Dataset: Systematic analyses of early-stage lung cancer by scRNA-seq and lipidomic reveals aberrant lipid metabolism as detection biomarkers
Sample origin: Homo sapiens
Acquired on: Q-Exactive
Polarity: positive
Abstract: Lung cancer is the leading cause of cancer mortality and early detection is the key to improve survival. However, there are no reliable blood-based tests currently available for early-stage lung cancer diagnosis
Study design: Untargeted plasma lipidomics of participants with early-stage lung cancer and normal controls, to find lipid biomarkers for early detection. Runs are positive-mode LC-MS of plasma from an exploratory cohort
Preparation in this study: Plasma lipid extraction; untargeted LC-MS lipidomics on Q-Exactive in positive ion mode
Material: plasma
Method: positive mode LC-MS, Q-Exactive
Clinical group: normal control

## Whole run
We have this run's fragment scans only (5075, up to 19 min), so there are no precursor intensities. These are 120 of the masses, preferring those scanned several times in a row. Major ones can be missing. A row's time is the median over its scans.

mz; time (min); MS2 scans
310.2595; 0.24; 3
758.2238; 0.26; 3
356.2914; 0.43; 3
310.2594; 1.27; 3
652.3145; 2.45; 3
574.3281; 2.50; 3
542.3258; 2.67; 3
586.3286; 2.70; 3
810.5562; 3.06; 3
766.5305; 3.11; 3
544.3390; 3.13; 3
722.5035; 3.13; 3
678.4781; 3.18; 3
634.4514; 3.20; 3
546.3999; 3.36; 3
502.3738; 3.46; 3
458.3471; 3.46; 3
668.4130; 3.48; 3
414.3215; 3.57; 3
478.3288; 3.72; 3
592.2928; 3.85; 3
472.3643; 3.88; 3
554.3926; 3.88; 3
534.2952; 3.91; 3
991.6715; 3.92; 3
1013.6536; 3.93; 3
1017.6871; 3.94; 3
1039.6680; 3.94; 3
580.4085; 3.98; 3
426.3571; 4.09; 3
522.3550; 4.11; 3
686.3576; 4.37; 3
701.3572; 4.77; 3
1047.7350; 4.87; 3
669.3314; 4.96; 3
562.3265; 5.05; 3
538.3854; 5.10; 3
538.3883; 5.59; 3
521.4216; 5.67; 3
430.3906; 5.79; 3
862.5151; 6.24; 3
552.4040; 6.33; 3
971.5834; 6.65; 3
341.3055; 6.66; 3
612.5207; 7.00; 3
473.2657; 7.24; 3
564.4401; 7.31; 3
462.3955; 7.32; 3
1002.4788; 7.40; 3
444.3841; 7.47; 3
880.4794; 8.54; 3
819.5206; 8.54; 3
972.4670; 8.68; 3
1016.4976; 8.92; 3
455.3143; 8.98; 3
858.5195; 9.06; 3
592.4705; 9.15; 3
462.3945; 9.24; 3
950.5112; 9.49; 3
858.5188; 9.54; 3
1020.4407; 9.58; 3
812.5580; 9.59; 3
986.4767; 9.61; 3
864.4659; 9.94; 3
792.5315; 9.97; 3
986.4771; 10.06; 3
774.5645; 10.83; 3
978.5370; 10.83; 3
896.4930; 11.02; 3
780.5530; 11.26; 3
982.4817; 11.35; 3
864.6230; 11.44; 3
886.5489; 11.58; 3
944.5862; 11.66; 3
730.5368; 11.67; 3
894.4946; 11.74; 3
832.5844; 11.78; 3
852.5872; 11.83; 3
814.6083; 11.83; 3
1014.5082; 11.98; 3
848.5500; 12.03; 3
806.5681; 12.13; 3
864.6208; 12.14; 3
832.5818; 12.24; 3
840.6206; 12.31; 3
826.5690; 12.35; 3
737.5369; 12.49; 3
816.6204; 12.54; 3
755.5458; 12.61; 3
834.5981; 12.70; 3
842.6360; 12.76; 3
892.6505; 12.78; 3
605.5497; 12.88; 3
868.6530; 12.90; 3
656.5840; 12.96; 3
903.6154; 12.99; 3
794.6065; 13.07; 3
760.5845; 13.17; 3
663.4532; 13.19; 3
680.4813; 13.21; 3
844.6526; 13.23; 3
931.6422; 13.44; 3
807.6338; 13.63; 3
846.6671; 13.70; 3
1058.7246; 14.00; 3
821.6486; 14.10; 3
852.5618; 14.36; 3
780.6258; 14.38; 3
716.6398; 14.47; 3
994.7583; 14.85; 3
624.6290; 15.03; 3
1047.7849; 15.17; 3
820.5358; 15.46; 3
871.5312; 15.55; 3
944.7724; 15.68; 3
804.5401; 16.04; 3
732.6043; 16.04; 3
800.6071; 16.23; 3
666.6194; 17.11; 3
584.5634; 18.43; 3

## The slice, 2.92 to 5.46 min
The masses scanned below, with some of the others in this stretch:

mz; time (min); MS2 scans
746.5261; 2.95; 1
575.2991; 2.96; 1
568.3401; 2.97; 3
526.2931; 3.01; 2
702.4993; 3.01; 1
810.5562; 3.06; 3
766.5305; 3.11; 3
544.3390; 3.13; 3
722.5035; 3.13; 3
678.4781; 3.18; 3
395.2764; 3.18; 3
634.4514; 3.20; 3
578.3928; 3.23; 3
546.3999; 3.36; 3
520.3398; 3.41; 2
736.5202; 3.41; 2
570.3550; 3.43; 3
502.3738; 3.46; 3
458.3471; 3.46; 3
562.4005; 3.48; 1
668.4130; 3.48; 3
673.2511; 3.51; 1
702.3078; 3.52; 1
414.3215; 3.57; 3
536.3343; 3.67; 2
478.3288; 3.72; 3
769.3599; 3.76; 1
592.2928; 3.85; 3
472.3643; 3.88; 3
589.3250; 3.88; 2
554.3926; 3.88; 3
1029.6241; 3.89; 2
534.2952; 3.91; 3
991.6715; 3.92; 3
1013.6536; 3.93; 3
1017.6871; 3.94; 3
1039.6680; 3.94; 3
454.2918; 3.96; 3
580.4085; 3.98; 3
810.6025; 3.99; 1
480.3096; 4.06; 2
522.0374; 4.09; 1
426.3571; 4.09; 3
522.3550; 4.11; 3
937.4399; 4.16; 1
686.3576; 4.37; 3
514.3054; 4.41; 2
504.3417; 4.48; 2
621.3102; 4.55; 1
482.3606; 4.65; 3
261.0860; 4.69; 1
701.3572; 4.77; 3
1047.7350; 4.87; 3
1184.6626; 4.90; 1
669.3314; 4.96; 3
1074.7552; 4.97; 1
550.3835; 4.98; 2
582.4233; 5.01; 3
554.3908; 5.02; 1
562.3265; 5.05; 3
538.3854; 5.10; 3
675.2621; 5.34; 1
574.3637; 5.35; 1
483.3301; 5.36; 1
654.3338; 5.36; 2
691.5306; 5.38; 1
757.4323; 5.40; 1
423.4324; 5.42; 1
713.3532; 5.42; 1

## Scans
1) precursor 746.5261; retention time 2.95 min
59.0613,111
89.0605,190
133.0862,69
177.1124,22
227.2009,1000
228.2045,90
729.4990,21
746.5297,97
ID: Likely CCCCCCCCCCCC(=O)OCCOCCOCCOCCOCCOCCOCCOCCOCCOCCOCCOCCO or a close isomer (C36H72O14, [M+NH4]+). (p = 0.70). Likely class: Fatty Acyls.
Peaks: 746.5297 C36H76NO14+ (precursor); 227.2009 C14H27O2+; 133.0862 C6H13O3+; 89.0605 C4H9O2+

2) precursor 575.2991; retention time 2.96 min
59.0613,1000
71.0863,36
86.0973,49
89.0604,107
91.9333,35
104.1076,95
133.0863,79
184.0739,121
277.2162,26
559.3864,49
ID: Fragments with one fitting formula: 104.1076 C5H14NO+, 89.0604 C4H9O2+, 59.0613 C2H7N2+. Formula: undetermined. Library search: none.

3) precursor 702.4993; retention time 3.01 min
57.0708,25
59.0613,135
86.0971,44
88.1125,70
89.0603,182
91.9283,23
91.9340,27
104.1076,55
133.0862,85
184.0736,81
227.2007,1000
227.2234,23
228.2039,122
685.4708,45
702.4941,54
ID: Likely CCCCCCCCCCCC(=O)OCCOCCOCCOCCOCCOCCOCCOCCOCCOCCOCCO or a close isomer (C34H68O13, [M+NH4]+). (p = 0.73). Likely class: Fatty Acyls.
Peaks: 227.2007 C14H27O2+; 133.0862 C6H13O3+; 89.0603 C4H9O2+

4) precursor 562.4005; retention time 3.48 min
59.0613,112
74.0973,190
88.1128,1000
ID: Fragments with one fitting formula: 88.1128 C5H14N+, 74.0973 C4H12N+, 59.0613 C2H7N2+. Formula: undetermined. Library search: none.

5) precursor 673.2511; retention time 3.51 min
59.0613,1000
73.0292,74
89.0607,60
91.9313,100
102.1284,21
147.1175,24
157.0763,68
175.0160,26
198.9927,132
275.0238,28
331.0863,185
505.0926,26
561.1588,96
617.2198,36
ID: Fragments with one fitting formula: 89.0607 C4H9O2+, 73.0292 C3H5O2+, 59.0613 C2H7N2+. Formula: undetermined. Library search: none.

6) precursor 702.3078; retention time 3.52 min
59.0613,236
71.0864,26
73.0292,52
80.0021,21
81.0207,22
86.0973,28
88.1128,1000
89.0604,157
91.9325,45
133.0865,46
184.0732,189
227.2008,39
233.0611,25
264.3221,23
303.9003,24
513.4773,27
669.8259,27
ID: Fragments with one fitting formula: 89.0604 C4H9O2+, 88.1128 C5H14N+, 73.0292 C3H5O2+, 59.0613 C2H7N2+. Commonly read as 89.0604 (polyethylene glycol unit), though other structures fit. Formula: undetermined. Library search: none.

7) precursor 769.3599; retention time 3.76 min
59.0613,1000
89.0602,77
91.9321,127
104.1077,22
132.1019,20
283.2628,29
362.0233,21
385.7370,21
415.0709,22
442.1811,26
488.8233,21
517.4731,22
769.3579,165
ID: Fragments with one fitting formula: 89.0602 C4H9O2+, 59.0613 C2H7N2+. Formula: undetermined. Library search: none.

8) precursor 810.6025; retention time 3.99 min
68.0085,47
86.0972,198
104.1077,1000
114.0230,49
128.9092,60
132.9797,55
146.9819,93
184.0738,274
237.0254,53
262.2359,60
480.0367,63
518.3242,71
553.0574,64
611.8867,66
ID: Probably PC 38:4, C46H84NO8P, as [M+H]+. This scan alone may not settle the call. (p = 0.84).
Peaks: 518.3242 C26H49NO7P+; 104.1077 C5H14NO+; 86.0972 C5H12N+

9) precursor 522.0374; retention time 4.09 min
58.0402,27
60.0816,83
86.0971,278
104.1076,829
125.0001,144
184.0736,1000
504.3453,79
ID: Fragments with one fitting formula: 104.1076 C5H14NO+, 86.0971 C5H12N+, 60.0816 C3H10N+. Commonly read as 104.1076 (choline), though other structures fit. Formula: undetermined. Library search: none.

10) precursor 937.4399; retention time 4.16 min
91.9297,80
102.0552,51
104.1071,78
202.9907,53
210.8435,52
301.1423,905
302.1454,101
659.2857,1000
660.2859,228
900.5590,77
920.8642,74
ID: Fragments with one fitting formula: 104.1071 C5H14NO+, 102.0552 C4H8NO2+. Formula: undetermined. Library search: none.

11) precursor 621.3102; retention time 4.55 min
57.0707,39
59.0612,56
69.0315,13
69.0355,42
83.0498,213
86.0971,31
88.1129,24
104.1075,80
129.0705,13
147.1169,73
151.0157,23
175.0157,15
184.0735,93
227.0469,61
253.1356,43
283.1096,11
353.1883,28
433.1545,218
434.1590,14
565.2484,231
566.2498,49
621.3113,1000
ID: Losses from the precursor: C4H8 to 565.2484. Fragments with one fitting formula: 129.0705 C10H9+, 104.1075 C5H14NO+, 88.1129 C5H14N+, 86.0971 C5H12N+, 59.0612 C2H7N2+, 57.0707 C4H9+. Commonly read as 104.1075 (choline), though other structures fit. Formula: undetermined. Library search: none.

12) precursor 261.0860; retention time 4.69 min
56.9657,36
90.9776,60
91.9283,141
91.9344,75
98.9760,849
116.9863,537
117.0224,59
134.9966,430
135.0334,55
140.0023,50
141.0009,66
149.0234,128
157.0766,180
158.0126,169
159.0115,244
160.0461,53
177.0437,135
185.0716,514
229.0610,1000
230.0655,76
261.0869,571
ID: Likely calcium adduct ion: CaC7H20NO5Na+. (p = 0.60)

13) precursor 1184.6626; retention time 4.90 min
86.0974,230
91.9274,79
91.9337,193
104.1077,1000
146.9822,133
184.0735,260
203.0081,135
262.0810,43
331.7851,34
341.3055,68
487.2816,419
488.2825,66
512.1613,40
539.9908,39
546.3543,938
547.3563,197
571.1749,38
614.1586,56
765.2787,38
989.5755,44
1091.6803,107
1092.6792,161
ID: Fragments with one fitting formula: 104.1077 C5H14NO+, 86.0974 C5H12N+. Commonly read as 104.1077 (choline), though other structures fit. Formula: undetermined. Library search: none.

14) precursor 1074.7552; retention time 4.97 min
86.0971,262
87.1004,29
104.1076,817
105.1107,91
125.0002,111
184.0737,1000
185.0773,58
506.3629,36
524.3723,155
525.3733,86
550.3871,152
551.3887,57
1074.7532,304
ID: Fragments with one fitting formula: 104.1076 C5H14NO+, 86.0971 C5H12N+. Commonly read as 104.1076 (choline), though other structures fit. Formula: undetermined. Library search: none.

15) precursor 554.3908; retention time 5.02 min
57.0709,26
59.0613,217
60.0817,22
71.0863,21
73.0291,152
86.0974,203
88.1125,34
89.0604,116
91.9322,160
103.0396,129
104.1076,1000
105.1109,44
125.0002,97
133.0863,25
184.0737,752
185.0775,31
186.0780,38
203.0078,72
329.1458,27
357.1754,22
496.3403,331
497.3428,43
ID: Best ion formula, uncertain: C26H57N3O7P+. (p = 0.72).
Peaks: 496.3403 C24H51NO7P+ loss of C2H6N2; 203.0078 C2H8N2O7P+; 104.1076 C5H14NO+; 103.0396 C4H7O3+; 86.0974 C5H12N+; 73.0291 C3H5O2+; 59.0613 C2H7N2+

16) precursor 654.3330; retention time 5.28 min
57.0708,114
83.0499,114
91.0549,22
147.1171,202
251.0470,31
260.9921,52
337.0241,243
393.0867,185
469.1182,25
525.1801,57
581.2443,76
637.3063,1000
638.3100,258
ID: Tentatively CC(C)(C)c1ccc(OP2(=O)OCC3(CO2)COP(=O)(Oc2ccc(C(C)(C)C)cc2C(C)(C)C)OC3)c(C(C)(C)C)c1 (C33H50O8P2, [M+NH4]+). (p = 0.63).
Candidates for C33H50O8P2 [M+NH4]+, with the chance of each: CC(C)(C)c1ccc(OP2(=O)OCC3(CO2)COP(=O)(Oc2ccc(C(C)(C)C)cc2C(C)(C)C)OC3)c(C(C)(C)C)c1 (0.63); not listed (0.37)
Peaks: 637.3063 C33H51O8P2+ loss of NH3; 581.2443 C29H43O8P2+ loss of C4H11N; 525.1801 C25H35O8P2+; 393.0867 C15H23O8P2+; 147.1171 C11H15+; 83.0499 C5H7O+; 57.0708 C4H9+

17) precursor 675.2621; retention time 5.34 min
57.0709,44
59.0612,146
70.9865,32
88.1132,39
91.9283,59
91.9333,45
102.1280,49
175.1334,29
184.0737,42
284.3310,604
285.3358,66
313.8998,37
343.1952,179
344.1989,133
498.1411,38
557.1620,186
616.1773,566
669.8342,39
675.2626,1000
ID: Comes out with scan 16, and the two masses fit one molecule, C33H50O8P2, as [M+NH4]+ there and [M+K]+ here. That would make the ion C33H50KO8P2+.

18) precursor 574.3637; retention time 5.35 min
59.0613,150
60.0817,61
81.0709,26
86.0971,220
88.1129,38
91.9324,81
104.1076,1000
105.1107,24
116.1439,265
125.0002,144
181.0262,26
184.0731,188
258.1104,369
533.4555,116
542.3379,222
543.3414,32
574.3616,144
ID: Best ion formula, uncertain: C28H58KNO6P+. (p = 0.68).
Peaks: 574.3616 C28H58KNO6P+ (precursor); 542.3379 C27H54KNO5P+ loss of CH4O; 116.1439 C7H18N+; 104.1076 C5H14NO+; 86.0971 C5H12N+; 60.0817 C3H10N+

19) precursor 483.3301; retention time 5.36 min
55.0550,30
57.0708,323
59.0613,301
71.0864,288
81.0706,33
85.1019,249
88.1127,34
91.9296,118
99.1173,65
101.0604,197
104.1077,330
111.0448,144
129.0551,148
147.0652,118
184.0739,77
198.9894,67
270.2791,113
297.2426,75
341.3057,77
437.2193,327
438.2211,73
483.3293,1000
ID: Fragments with one fitting formula: 104.1077 C5H14NO+, 99.1173 C7H15+, 88.1127 C5H14N+, 85.1019 C6H13+, 81.0706 C6H9+, 71.0864 C5H11+, 59.0613 C2H7N2+, 57.0708 C4H9+, 55.0550 C4H7+. Commonly read as 104.1077 (choline), though other structures fit. Formula: undetermined. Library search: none.

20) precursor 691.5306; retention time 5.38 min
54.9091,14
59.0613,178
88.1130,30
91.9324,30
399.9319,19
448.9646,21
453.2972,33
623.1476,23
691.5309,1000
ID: Fragments with one fitting formula: 88.1130 C5H14N+, 59.0613 C2H7N2+. Formula: undetermined. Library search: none.

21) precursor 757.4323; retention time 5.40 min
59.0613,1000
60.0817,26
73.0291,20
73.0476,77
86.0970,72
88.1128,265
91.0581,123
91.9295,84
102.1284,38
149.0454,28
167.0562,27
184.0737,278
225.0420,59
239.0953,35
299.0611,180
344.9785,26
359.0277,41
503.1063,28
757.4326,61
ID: Fragments with one fitting formula: 88.1128 C5H14N+, 86.0970 C5H12N+, 59.0613 C2H7N2+. Formula: undetermined. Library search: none.

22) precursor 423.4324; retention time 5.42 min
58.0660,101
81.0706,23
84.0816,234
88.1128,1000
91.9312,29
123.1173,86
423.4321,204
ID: Likely N-(2,2,6,6-tetramethylpiperidin-4-yl)octadecanamide, CCCCCCCCCCCCCCCCCC(=O)NC1CC(C)(C)NC(C)(C)C1 or a close isomer (C27H54N2O, [M+H]+). (p = 0.74).
Peaks: 423.4321 C27H55N2O+ (precursor); 123.1173 C9H15+; 88.1128 C5H14N+; 84.0816 C5H10N+; 58.0660 C3H8N+

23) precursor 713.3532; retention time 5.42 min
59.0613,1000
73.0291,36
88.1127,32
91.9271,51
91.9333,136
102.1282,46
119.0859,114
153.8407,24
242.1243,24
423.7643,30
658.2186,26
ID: Fragments with one fitting formula: 119.0859 C9H11+, 59.0613 C2H7N2+. Formula: undetermined. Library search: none.

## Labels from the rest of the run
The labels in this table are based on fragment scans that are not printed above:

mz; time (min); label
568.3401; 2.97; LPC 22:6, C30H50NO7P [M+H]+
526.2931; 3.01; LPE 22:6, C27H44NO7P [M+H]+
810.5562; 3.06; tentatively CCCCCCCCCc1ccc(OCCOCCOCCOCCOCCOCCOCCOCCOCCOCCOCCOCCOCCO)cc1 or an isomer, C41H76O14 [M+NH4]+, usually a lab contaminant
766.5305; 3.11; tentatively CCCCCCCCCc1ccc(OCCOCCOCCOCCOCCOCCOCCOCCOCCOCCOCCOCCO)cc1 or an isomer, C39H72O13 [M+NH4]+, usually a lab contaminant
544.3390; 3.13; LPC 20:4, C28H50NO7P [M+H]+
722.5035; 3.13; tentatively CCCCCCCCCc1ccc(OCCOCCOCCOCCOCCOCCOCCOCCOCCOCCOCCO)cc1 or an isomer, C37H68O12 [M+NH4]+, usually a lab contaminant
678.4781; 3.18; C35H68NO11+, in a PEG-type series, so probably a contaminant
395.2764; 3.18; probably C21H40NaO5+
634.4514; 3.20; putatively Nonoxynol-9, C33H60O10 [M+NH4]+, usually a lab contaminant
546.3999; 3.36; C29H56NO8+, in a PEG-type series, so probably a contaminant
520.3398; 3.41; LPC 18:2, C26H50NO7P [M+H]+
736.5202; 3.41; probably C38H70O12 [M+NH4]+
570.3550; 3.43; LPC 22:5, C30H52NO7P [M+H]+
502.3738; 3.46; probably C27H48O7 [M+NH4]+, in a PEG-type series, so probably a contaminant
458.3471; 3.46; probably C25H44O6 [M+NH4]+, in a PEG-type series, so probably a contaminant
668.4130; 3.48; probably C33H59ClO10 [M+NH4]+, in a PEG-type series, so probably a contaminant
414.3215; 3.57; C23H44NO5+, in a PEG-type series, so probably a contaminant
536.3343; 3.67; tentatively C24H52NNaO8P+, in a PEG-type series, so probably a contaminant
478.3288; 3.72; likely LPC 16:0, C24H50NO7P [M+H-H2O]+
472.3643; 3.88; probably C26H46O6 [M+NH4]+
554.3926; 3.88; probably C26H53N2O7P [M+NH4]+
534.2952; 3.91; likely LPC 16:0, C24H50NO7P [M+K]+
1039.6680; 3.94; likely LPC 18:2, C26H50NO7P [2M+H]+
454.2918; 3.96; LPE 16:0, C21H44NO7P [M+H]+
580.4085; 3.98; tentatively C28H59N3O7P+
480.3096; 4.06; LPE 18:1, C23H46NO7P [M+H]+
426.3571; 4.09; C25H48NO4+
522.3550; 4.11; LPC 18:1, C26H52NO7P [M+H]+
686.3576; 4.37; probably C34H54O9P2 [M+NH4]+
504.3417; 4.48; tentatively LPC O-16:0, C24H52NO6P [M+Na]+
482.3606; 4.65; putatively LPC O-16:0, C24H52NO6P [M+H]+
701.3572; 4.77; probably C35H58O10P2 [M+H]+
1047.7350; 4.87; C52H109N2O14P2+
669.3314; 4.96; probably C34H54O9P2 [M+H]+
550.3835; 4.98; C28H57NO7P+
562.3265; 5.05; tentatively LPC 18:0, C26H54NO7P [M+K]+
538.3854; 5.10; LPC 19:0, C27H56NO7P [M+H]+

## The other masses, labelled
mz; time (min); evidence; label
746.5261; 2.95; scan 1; likely CCCCCCCCCCCC(=O)OCCOCCOCCOCCOCCOCCOCCOCCOCCOCCOCCOCCO or an isomer, C36H72O14 [M+NH4]+, usually a lab contaminant
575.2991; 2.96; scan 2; no label
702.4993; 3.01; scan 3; likely CCCCCCCCCCCC(=O)OCCOCCOCCOCCOCCOCCOCCOCCOCCOCCOCCO or an isomer, C34H68O13 [M+NH4]+, usually a lab contaminant
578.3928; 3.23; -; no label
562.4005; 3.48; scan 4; no label
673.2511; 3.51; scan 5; no label
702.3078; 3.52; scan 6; no label
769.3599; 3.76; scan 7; no label
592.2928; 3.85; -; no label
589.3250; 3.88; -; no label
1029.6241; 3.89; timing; probably [2M+K]+ of the molecule that gives 534.2952 (likely LPC 16:0)
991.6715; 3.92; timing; probably [2M+H]+ of the molecule that gives 534.2952 (likely LPC 16:0)
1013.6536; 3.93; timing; probably [2M+Na]+ of the molecule that gives 534.2952 (likely LPC 16:0)
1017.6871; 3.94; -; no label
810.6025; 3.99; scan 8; likely PC 38:4, C46H84NO8P [M+H]+
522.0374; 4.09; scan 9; no label
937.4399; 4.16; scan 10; no label
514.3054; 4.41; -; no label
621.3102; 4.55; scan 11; no label
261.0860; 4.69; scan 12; probably a calcium adduct ion
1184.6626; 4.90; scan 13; no label
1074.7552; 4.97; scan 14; no label
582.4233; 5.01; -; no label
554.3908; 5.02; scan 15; tentatively C26H57N3O7P+
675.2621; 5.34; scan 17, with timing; probably [M+K]+ of the molecule that gives 654.3338 (C33H50O8P2), usually a lab contaminant
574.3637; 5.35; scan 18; tentatively C28H58KNO6P+
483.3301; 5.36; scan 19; no label
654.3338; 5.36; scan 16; tentatively CC(C)(C)c1ccc(OP2(=O)OCC3(CO2)COP(=O)(Oc2ccc(C(C)(C)C)cc2C(C)(C)C)OC3)c(C(C)(C)C)c1, C33H50O8P2 [M+NH4]+, usually a lab contaminant
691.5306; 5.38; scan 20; no label
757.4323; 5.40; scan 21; no label
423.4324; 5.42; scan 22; likely N-(2,2,6,6-tetramethylpiperidin-4-yl)octadecanamide or an isomer, C27H54N2O [M+H]+, usually a lab contaminant
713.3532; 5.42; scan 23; no label

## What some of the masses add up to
- At 3.91 min, 4 masses probably come from one molecule, likely LPC 16:0 (C24H50NO7P): 534.2952 [M+K]+, 991.6715 [2M+H]+, 1013.6536 [2M+Na]+ and 1029.6241 [2M+K]+.
- At 5.36 min, 2 masses probably come from one molecule, tentatively CC(C)(C)c1ccc(OP2(=O)OCC3(CO2)COP(=O)(Oc2ccc(C(C)(C)C)cc2C(C)(C)C)OC3)c(C(C)(C)C)c1 (C33H50O8P2), usually a lab contaminant: 654.3338 [M+NH4]+ and 675.2621 [M+K]+.